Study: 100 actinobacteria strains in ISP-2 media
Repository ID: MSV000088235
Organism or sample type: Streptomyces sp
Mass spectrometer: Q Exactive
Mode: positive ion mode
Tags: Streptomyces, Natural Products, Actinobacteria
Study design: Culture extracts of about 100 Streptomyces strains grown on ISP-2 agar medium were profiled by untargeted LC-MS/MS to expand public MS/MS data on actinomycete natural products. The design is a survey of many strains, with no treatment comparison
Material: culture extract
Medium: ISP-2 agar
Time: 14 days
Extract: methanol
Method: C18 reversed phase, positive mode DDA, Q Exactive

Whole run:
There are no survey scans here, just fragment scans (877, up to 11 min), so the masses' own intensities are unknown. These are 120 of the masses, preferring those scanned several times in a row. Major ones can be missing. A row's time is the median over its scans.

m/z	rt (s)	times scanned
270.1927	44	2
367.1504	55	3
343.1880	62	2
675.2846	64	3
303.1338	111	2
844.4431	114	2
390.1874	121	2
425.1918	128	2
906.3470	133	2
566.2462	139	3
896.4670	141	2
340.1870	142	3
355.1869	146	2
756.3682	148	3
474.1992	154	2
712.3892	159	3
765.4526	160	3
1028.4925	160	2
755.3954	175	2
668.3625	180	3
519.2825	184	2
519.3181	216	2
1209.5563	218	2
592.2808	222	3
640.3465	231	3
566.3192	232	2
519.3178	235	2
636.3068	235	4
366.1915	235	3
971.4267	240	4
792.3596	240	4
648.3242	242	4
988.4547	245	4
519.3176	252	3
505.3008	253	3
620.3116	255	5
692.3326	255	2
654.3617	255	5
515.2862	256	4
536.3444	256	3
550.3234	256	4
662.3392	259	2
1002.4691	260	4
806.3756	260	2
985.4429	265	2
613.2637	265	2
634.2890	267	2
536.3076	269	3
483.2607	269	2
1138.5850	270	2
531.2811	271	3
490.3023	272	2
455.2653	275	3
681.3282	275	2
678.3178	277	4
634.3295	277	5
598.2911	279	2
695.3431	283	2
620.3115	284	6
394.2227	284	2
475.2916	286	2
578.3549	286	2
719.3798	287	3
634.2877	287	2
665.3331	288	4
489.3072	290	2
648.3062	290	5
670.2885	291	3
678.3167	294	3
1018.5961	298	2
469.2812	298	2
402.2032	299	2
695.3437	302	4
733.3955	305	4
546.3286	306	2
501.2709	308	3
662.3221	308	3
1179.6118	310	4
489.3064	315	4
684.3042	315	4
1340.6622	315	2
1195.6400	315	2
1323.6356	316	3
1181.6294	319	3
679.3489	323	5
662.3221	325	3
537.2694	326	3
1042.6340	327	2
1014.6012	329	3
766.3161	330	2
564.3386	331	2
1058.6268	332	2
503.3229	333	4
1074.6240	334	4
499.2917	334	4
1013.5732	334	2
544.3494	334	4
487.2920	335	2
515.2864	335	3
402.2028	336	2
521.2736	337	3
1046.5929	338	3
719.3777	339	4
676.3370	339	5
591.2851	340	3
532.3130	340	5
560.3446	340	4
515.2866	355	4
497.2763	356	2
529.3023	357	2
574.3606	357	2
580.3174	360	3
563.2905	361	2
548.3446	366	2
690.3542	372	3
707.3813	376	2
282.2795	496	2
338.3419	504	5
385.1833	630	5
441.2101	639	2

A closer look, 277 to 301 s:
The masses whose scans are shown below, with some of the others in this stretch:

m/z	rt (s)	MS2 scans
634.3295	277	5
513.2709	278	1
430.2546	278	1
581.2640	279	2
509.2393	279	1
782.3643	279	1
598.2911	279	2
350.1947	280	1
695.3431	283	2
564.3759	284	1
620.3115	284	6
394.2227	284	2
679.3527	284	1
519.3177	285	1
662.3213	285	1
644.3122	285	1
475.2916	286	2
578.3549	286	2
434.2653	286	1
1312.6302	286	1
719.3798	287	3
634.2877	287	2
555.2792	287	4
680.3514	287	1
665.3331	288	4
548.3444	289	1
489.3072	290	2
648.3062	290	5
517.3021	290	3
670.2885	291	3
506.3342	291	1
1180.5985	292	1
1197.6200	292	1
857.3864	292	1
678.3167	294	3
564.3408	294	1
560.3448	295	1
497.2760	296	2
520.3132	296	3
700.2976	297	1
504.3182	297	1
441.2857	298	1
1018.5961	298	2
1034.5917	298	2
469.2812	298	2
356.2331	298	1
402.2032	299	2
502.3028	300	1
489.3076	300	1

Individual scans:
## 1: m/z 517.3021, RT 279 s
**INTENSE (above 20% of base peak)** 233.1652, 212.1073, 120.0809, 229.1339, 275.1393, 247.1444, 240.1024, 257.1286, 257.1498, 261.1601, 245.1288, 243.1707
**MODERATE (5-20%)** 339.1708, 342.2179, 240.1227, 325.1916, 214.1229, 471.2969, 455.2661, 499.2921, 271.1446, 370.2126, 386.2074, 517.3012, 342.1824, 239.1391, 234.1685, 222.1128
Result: Likely formula C27H40N4O6 ([M+H]+, ion C27H41N4O6+). (p = 0.95). Likely class: Carboxylic acids and derivatives.
Annotated peaks:
517.3012: C27H41N4O6+ precursor
499.2921: C27H39N4O5+ (H2O lost)
471.2969: C26H39N4O4+ (CH2O2 lost)
455.2661: C25H35N4O4+ (C2H6O2 lost)
386.2074: C21H28N3O4+
370.2126: C21H28N3O3+
342.2179: C20H28N3O2+
339.1708: C20H23N2O3+
325.1916: C20H25N2O2+
275.1393: C15H19N2O3+
271.1446: C16H19N2O2+
261.1601: C15H21N2O2+
257.1498: C12H21N2O4+
257.1286: C15H17N2O2+
247.1444: C14H19N2O2+
245.1288: C14H17N2O2+
243.1707: C12H23N2O3+
240.1227: C12H18NO4+
240.1024: C15H14NO2+
239.1391: C12H19N2O3+
233.1652: C14H21N2O+
229.1339: C14H17N2O+
222.1128: C12H16NO3+
214.1229: C14H16NO+
212.1073: C14H14NO+

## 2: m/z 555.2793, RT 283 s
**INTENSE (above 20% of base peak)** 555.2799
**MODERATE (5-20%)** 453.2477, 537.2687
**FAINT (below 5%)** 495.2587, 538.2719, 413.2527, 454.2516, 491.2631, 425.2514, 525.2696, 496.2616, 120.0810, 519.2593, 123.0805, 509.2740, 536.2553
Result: Tentative composition C27H40N4NaO7+. A better scan would help confirm this. (p = 0.82).
Annotated peaks:
555.2799: C27H40N4NaO7+ precursor
537.2687: C27H38N4NaO6+ (H2O lost)
525.2696: C26H38N4NaO6+ (CH2O lost)
509.2740: C26H38N4NaO5+ (CH2O2 lost)
495.2587: C25H36N4NaO5+ (C2H4O2 lost)
491.2631: C26H36N4NaO4+ (CH2O2 + H2O lost)
123.0805: C8H11O+

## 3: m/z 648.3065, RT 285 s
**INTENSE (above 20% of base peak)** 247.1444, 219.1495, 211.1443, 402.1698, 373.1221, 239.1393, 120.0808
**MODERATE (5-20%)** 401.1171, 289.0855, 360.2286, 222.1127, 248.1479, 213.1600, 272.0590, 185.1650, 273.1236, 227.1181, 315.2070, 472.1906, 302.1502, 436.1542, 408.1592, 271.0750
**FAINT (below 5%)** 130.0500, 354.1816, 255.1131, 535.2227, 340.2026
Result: Likely formula C31H45N5O8S ([M+H]+, ion C31H46N5O8S+). A better scan would help confirm this. (p = 0.80).
Annotated peaks:
535.2227: C25H35N4O7S+
472.1906: C24H30N3O5S+
436.1542: C20H26N3O6S+
408.1592: C19H26N3O5S+
402.1698: C17H28N3O6S+
401.1171: C20H21N2O5S+
373.1221: C19H21N2O4S+
360.2286: C20H30N3O3+
315.2070: C19H27N2O2+
247.1444: C14H19N2O2+
239.1393: C12H19N2O3+
222.1127: C12H16NO3+
219.1495: C13H19N2O+
213.1600: C11H21N2O2+
211.1443: C11H19N2O2+
185.1650: C10H21N2O+
130.0500: C5H8NO3+

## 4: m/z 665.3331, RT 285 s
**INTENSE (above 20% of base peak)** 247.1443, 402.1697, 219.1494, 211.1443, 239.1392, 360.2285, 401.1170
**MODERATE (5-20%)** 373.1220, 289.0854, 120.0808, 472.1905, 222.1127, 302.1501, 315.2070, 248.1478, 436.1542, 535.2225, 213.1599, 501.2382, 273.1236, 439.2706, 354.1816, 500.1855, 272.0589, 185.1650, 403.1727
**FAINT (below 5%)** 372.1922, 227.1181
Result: Comes out with scan 3, and together they fit one molecule, C31H45N5O8S, as [M+H]+ there and [M+NH4]+ here. So this ion is probably C31H49N6O8S+.
Annotated peaks:
535.2225: C25H35N4O7S+
472.1905: C24H30N3O5S+
436.1542: C20H26N3O6S+
402.1697: C17H28N3O6S+
401.1170: C20H21N2O5S+
373.1220: C19H21N2O4S+
360.2285: C20H30N3O3+
315.2070: C19H27N2O2+
247.1443: C14H19N2O2+
239.1392: C12H19N2O3+
222.1127: C12H16NO3+
219.1494: C13H19N2O+
213.1599: C11H21N2O2+
211.1443: C11H19N2O2+
185.1650: C10H21N2O+

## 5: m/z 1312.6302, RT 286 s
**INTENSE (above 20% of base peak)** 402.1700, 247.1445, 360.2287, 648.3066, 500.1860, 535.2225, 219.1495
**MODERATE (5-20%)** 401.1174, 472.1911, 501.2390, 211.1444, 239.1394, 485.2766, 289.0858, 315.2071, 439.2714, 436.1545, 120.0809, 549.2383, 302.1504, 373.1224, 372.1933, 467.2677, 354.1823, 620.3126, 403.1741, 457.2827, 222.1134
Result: Comes out with scan 3, and the two masses fit one molecule, C31H45N5O8S, as [M+H]+ there and [2M+NH4]+ here. So this ion is probably C62H94N11O16S2+.
Annotated peaks:
219.1495: C13H19N2O+

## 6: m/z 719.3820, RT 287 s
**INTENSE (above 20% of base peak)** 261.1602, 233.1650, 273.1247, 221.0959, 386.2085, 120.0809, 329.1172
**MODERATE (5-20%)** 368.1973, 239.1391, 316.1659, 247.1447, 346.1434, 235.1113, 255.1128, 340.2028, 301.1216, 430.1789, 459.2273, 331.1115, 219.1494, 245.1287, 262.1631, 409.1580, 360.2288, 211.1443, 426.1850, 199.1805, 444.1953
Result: Unknown.

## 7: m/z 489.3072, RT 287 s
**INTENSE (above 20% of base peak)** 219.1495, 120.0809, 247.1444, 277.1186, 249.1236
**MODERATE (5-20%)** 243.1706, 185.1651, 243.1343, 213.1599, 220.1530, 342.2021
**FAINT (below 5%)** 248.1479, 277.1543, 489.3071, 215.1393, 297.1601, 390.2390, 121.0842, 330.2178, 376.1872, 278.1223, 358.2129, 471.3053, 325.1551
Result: Tentative composition C26H41N4O5+. (p = 0.88).
Annotated peaks:
489.3071: C26H41N4O5+ precursor
342.2021: C16H28N3O5+
277.1543: C15H21N2O3+
277.1186: C14H17N2O4+
249.1236: C13H17N2O3+
247.1444: C14H19N2O2+
243.1706: C12H23N2O3+
243.1343: C11H19N2O4+
219.1495: C13H19N2O+
213.1599: C11H21N2O2+
185.1651: C10H21N2O+

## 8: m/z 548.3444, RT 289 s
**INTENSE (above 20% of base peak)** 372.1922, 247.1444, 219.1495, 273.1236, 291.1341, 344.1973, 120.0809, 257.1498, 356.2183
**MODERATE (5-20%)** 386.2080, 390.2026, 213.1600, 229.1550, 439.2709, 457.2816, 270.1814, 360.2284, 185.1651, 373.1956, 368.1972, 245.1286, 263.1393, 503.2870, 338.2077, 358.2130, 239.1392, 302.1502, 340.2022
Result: Likely formula C28H45N5O6 ([M+H]+, ion C28H46N5O6+). (p = 0.72).
Annotated peaks:
503.2870: C26H39N4O6+ (C2H7N lost)
457.2816: C25H37N4O4+ (C3H9NO2 lost)
439.2709: C25H35N4O3+
390.2026: C20H28N3O5+
386.2080: C21H28N3O4+
372.1922: C20H26N3O4+
368.1972: C23H28O4+•
360.2284: C20H30N3O3+
358.2130: C20H28N3O3+
356.2183: C17H30N3O5+
344.1973: C19H26N3O3+
340.2022: C20H26N3O2+
338.2077: C17H28N3O4+
302.1502: C16H20N3O3+
291.1341: C15H19N2O4+
273.1236: C15H17N2O3+
270.1814: C13H24N3O3+
263.1393: C14H19N2O3+
257.1498: C12H21N2O4+
247.1444: C14H19N2O2+
245.1286: C14H17N2O2+
239.1392: C12H19N2O3+
229.1550: C11H21N2O3+
219.1495: C13H19N2O+
213.1600: C11H21N2O2+
185.1651: C10H21N2O+

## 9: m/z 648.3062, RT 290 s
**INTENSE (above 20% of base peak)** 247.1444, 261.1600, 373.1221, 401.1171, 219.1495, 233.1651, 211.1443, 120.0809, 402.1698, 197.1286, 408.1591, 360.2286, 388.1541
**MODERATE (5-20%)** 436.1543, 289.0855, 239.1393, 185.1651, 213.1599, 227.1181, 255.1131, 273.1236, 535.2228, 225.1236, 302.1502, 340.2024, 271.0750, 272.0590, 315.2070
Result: Likely formula C31H45N5O8S ([M+H]+, ion C31H46N5O8S+). (p = 0.98). Likely class: Carboxylic acids and derivatives.
Annotated peaks:
535.2228: C25H35N4O7S+
436.1543: C20H26N3O6S+
408.1591: C19H26N3O5S+
402.1698: C17H28N3O6S+
401.1171: C20H21N2O5S+
388.1541: C16H26N3O6S+
373.1221: C19H21N2O4S+
360.2286: C20H30N3O3+
315.2070: C19H27N2O2+
261.1600: C15H21N2O2+
247.1444: C14H19N2O2+
239.1393: C12H19N2O3+
233.1651: C14H21N2O+
225.1236: C11H17N2O3+
219.1495: C13H19N2O+
213.1599: C11H21N2O2+
211.1443: C11H19N2O2+
197.1286: C10H17N2O2+
185.1651: C10H21N2O+

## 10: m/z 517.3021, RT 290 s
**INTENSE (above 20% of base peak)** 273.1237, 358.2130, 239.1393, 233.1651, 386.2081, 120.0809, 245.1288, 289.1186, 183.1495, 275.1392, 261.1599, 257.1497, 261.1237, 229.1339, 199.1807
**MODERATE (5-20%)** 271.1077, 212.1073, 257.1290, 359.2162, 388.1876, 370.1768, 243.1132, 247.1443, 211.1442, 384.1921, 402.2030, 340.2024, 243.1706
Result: Likely formula C27H40N4O6 ([M+H]+, ion C27H41N4O6+). (p = 0.75).
Annotated peaks:
402.2030: C21H28N3O5+
388.1876: C20H26N3O5+
386.2081: C21H28N3O4+
384.1921: C21H26N3O4+
370.1768: C20H24N3O4+
358.2130: C20H28N3O3+
340.2024: C20H26N3O2+
289.1186: C15H17N2O4+
275.1392: C15H19N2O3+
273.1237: C15H17N2O3+
271.1077: C15H15N2O3+
261.1599: C15H21N2O2+
261.1237: C14H17N2O3+
257.1497: C12H21N2O4+
257.1290: C15H17N2O2+
247.1443: C14H19N2O2+
245.1288: C14H17N2O2+
243.1706: C12H23N2O3+
243.1132: C14H15N2O2+
239.1393: C12H19N2O3+
233.1651: C14H21N2O+
229.1339: C14H17N2O+
212.1073: C14H14NO+
211.1442: C11H19N2O2+
199.1807: C11H23N2O+
183.1495: C10H19N2O+

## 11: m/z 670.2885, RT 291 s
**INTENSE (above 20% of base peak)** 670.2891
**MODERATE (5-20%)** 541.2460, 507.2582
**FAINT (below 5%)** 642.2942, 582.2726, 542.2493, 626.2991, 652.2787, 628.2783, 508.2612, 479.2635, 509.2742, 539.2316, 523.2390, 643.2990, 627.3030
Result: Elutes with scan 3, and the two masses fit one molecule, C31H45N5O8S, as [M+H]+ there and [M+Na]+ here. The ion is then C31H45N5NaO8S+.
Annotated peaks:
670.2891: C31H45N5NaO8S+ precursor
652.2787: C31H43N5NaO7S+ (H2O lost)
642.2942: C30H45N5NaO7S+ (CO lost)
628.2783: C29H43N5NaO7S+ (C2H2O lost)
626.2991: C30H45N5NaO6S+ (CO2 lost)
541.2460: C26H38N4NaO5S+

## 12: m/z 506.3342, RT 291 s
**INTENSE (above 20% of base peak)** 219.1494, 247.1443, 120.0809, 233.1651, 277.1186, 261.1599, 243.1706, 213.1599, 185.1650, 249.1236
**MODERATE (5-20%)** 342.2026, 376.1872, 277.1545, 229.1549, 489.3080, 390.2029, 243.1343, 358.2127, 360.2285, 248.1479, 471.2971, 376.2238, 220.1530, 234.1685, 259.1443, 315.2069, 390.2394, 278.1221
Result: Tentative composition C26H44N5O5+. (p = 0.84).
Annotated peaks:
489.3080: C26H41N4O5+ (NH3 lost)
471.2971: C26H39N4O4+ (H2O + NH3 lost)
390.2394: C21H32N3O4+
390.2029: C20H28N3O5+
376.2238: C20H30N3O4+
376.1872: C19H26N3O5+
360.2285: C20H30N3O3+
358.2127: C20H28N3O3+
342.2026: C16H28N3O5+
315.2069: C19H27N2O2+
277.1545: C15H21N2O3+
277.1186: C14H17N2O4+
261.1599: C15H21N2O2+
259.1443: C15H19N2O2+
249.1236: C13H17N2O3+
247.1443: C14H19N2O2+
243.1706: C12H23N2O3+
243.1343: C11H19N2O4+
233.1651: C14H21N2O+
229.1549: C11H21N2O3+
219.1494: C13H19N2O+
213.1599: C11H21N2O2+
185.1650: C10H21N2O+

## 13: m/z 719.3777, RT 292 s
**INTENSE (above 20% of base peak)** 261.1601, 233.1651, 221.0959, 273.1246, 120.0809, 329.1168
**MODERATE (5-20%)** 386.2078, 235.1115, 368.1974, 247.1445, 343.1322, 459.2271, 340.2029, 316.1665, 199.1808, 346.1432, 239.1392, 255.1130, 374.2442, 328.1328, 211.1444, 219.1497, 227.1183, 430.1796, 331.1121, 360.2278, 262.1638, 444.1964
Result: No annotation.

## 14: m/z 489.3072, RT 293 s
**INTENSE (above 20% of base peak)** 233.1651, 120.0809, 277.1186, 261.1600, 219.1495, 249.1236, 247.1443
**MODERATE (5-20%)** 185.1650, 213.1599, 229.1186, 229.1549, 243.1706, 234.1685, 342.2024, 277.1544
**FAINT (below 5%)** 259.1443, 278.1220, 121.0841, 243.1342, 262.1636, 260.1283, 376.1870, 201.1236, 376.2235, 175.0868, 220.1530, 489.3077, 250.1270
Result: Likely formula C26H40N4O5 ([M+H]+, ion C26H41N4O5+). (p = 0.85). Likely class: Polypeptides.
Annotated peaks:
489.3077: C26H41N4O5+ precursor
342.2024: C16H28N3O5+
277.1544: C15H21N2O3+
277.1186: C14H17N2O4+
261.1600: C15H21N2O2+
259.1443: C15H19N2O2+
249.1236: C13H17N2O3+
247.1443: C14H19N2O2+
243.1706: C12H23N2O3+
233.1651: C14H21N2O+
229.1549: C11H21N2O3+
229.1186: C10H17N2O4+
219.1495: C13H19N2O+
213.1599: C11H21N2O2+
185.1650: C10H21N2O+

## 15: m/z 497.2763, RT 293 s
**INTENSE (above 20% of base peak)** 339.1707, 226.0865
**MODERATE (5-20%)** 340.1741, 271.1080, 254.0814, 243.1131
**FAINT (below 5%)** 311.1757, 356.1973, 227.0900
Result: Composition C27H37N4O5+; not identified further. (p = 0.95).
Annotated peaks:
339.1707: C20H23N2O3+
311.1757: C19H23N2O2+
271.1080: C15H15N2O3+
254.0814: C15H12NO3+
243.1131: C14H15N2O2+
226.0865: C14H12NO2+

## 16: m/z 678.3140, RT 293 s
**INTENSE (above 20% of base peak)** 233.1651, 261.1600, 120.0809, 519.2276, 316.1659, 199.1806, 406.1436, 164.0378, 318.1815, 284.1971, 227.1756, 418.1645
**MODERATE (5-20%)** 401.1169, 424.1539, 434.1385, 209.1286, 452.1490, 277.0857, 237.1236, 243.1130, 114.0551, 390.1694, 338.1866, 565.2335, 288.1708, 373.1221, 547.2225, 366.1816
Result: Likely formula C32H47N5O9S ([M+H]+, ion C32H48N5O9S+). (p = 0.97).
Annotated peaks:
565.2335: C26H37N4O8S+
547.2225: C26H35N4O7S+
519.2276: C25H35N4O6S+
452.1490: C20H26N3O7S+
434.1385: C20H24N3O6S+
424.1539: C19H26N3O6S+
418.1645: C17H28N3O7S+
406.1436: C19H24N3O5S+
401.1169: C20H21N2O5S+
373.1221: C19H21N2O4S+
318.1815: C17H24N3O3+
288.1708: C16H22N3O2+
284.1971: C14H26N3O3+
261.1600: C15H21N2O2+
237.1236: C12H17N2O3+
233.1651: C14H21N2O+
227.1756: C12H23N2O2+
209.1286: C11H17N2O2+
199.1806: C11H23N2O+
164.0378: C5H10NO3S+
114.0551: C5H8NO2+

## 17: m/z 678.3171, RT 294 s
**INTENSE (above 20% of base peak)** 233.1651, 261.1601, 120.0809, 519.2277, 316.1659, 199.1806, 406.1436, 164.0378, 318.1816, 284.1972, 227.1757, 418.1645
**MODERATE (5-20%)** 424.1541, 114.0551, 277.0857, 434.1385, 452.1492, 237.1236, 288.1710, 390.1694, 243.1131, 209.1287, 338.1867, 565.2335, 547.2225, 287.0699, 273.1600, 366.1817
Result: Likely formula C32H47N5O9S ([M+H]+, ion C32H48N5O9S+). (p = 0.97). Likely class: Carboxylic acids and derivatives.
Annotated peaks:
565.2335: C26H37N4O8S+
547.2225: C26H35N4O7S+
519.2277: C25H35N4O6S+
452.1492: C20H26N3O7S+
434.1385: C20H24N3O6S+
424.1541: C19H26N3O6S+
418.1645: C17H28N3O7S+
406.1436: C19H24N3O5S+
318.1816: C17H24N3O3+
288.1710: C16H22N3O2+
284.1972: C14H26N3O3+
273.1600: C16H21N2O2+
261.1601: C15H21N2O2+
237.1236: C12H17N2O3+
233.1651: C14H21N2O+
227.1757: C12H23N2O2+
209.1287: C11H17N2O2+
199.1806: C11H23N2O+
164.0378: C5H10NO3S+
114.0551: C5H8NO2+

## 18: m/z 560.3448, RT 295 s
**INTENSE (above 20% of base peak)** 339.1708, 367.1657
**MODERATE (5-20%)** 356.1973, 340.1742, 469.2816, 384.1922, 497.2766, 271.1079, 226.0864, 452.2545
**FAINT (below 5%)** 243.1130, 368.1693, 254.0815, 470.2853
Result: Composition C29H46N5O6+; not identified further. Another ion of the same compound would help confirm this. (p = 0.92).
Annotated peaks:
497.2766: C27H37N4O5+
469.2816: C26H37N4O4+ (C3H9NO2 lost)
452.2545: C26H34N3O4+
384.1922: C21H26N3O4+
356.1973: C20H26N3O3+
339.1708: C20H23N2O3+
271.1079: C15H15N2O3+
243.1130: C14H15N2O2+
226.0864: C14H12NO2+

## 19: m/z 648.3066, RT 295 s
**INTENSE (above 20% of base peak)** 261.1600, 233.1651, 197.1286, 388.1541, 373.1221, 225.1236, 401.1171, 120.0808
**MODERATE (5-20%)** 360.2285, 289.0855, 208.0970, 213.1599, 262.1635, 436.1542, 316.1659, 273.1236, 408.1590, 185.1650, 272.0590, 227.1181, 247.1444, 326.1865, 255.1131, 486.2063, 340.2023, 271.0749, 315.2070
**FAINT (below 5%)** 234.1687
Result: Likely formula C31H45N5O8S ([M+H]+, ion C31H46N5O8S+). (p = 0.99). Likely class: Carboxylic acids and derivatives.
Annotated peaks:
486.2063: C25H32N3O5S+
436.1542: C20H26N3O6S+
408.1590: C19H26N3O5S+
401.1171: C20H21N2O5S+
388.1541: C16H26N3O6S+
373.1221: C19H21N2O4S+
360.2285: C20H30N3O3+
315.2070: C19H27N2O2+
261.1600: C15H21N2O2+
247.1444: C14H19N2O2+
233.1651: C14H21N2O+
225.1236: C11H17N2O3+
213.1599: C11H21N2O2+
208.0970: C11H14NO3+
197.1286: C10H17N2O2+
185.1650: C10H21N2O+

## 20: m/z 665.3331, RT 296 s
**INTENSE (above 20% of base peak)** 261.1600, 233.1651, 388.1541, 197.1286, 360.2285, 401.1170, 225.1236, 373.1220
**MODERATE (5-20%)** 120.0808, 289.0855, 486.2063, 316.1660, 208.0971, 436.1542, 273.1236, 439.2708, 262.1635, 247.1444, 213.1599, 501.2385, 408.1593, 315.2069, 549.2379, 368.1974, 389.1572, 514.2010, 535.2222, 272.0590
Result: Comes out with scan 3, and the two masses fit one molecule, C31H45N5O8S, as [M+H]+ there and [M+NH4]+ here. So this ion is probably C31H49N6O8S+.
Annotated peaks:
549.2379: C26H37N4O7S+
535.2222: C25H35N4O7S+
486.2063: C25H32N3O5S+
436.1542: C20H26N3O6S+
408.1593: C19H26N3O5S+
401.1170: C20H21N2O5S+
388.1541: C16H26N3O6S+
373.1220: C19H21N2O4S+
360.2285: C20H30N3O3+
315.2069: C19H27N2O2+
261.1600: C15H21N2O2+
247.1444: C14H19N2O2+
233.1651: C14H21N2O+
225.1236: C11H17N2O3+
213.1599: C11H21N2O2+
208.0971: C11H14NO3+
197.1286: C10H17N2O2+

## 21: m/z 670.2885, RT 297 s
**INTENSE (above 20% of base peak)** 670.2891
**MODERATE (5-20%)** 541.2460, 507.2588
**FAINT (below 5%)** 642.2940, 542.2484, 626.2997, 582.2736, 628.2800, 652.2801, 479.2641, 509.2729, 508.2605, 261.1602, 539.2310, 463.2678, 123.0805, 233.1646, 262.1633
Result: This mass peaks at the same time as that of scan 3, and together they fit one molecule, C31H45N5O8S, as [M+H]+ there and [M+Na]+ here. So this ion is probably C31H45N5NaO8S+.
Annotated peaks:
670.2891: C31H45N5NaO8S+ precursor
652.2801: C31H43N5NaO7S+ (H2O lost)
642.2940: C30H45N5NaO7S+ (CO lost)
626.2997: C30H45N5NaO6S+ (CO2 lost)
541.2460: C26H38N4NaO5S+

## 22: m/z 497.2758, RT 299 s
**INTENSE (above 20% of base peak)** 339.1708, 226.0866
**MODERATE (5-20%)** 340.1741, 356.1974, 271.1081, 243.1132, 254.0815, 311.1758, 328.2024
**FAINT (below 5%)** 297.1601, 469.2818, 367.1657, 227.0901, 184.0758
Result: Composition C27H37N4O5+; not identified further. (p = 0.95).
Annotated peaks:
356.1974: C20H26N3O3+
339.1708: C20H23N2O3+
328.2024: C19H26N3O2+
311.1758: C19H23N2O2+
271.1081: C15H15N2O3+
254.0815: C15H12NO3+
243.1132: C14H15N2O2+
226.0866: C14H12NO2+

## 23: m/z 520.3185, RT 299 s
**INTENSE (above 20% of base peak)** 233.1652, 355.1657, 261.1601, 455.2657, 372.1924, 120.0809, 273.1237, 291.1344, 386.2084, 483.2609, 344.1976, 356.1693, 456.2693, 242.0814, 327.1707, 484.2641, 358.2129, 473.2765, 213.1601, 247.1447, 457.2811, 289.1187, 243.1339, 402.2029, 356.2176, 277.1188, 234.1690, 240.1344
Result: Unassigned.

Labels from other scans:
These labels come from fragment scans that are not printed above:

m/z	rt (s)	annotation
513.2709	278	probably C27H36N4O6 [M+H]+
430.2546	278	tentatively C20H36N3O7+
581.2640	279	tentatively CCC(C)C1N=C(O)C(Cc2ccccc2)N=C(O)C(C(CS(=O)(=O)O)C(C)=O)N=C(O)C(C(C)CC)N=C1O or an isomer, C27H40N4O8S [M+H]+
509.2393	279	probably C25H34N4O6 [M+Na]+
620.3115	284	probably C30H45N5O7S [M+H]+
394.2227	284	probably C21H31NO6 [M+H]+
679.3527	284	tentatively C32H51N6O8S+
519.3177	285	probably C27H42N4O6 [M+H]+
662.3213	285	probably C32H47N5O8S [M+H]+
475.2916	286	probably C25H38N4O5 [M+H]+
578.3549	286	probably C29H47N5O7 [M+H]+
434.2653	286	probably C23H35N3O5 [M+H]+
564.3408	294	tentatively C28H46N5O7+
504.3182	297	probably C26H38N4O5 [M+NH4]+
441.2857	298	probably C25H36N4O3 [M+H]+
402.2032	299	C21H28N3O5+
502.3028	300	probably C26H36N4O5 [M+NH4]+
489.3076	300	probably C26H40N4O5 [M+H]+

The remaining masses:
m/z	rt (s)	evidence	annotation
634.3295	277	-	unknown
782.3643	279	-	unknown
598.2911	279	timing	probably [M+NH4]+ of the molecule that gives 581.2640 (C27H40N4O8S)
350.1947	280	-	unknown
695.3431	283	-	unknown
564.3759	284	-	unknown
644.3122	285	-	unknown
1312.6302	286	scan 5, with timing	probably [2M+NH4]+ of the molecule that gives 648.3062 (C31H45N5O8S)
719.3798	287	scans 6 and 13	unknown
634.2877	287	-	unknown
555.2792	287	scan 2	tentatively C27H40N4NaO7+
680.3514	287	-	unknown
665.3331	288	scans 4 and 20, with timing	probably [M+NH4]+ of the molecule that gives 648.3062 (C31H45N5O8S)
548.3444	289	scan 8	probably C28H45N5O6 [M+H]+
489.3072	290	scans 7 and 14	probably C26H40N4O5 [M+H]+
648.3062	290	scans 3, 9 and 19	probably C31H45N5O8S [M+H]+
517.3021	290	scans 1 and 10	probably C27H40N4O6 [M+H]+
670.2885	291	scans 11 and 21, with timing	probably [M+Na]+ of the molecule that gives 648.3062 (C31H45N5O8S)
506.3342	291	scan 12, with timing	probably [M+NH4]+ of the molecule that gives 489.3072 (C26H40N4O5)
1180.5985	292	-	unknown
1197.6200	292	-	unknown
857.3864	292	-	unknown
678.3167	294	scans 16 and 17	probably C32H47N5O9S [M+H]+
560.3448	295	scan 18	probably C29H46N5O6+
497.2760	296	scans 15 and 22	C27H37N4O5+
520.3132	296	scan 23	unknown
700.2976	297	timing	probably [M+Na]+ of the molecule that gives 678.3167 (C32H47N5O9S)
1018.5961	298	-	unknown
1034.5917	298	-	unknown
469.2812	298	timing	probably [M+H-H2O]+ of the molecule that gives 504.3182 (C26H38N4O5)
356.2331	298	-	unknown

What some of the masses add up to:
- At 279 s, 2 masses probably come from one molecule, tentatively CCC(C)C1N=C(O)C(Cc2ccccc2)N=C(O)C(C(CS(=O)(=O)O)C(C)=O)N=C(O)C(C(C)CC)N=C1O or an isomer (C27H40N4O8S): 581.2640 [M+H]+ and 598.2911 [M+NH4]+.
- At 290 s, 2 masses probably come from one molecule, C26H40N4O5: 489.3072 [M+H]+ and 506.3342 [M+NH4]+.
- At 290 s, 4 masses probably come from one molecule, C31H45N5O8S: 648.3062 [M+H]+, 670.2885 [M+Na]+, 665.3331 [M+NH4]+ and 1312.6302 [2M+NH4]+.
- At 294 s, 2 masses probably come from one molecule, C32H47N5O9S: 678.3167 [M+H]+ and 700.2976 [M+Na]+.
- At 297 s, 2 masses probably come from one molecule, C26H38N4O5: 504.3182 [M+NH4]+ and 469.2812 [M+H-H2O]+.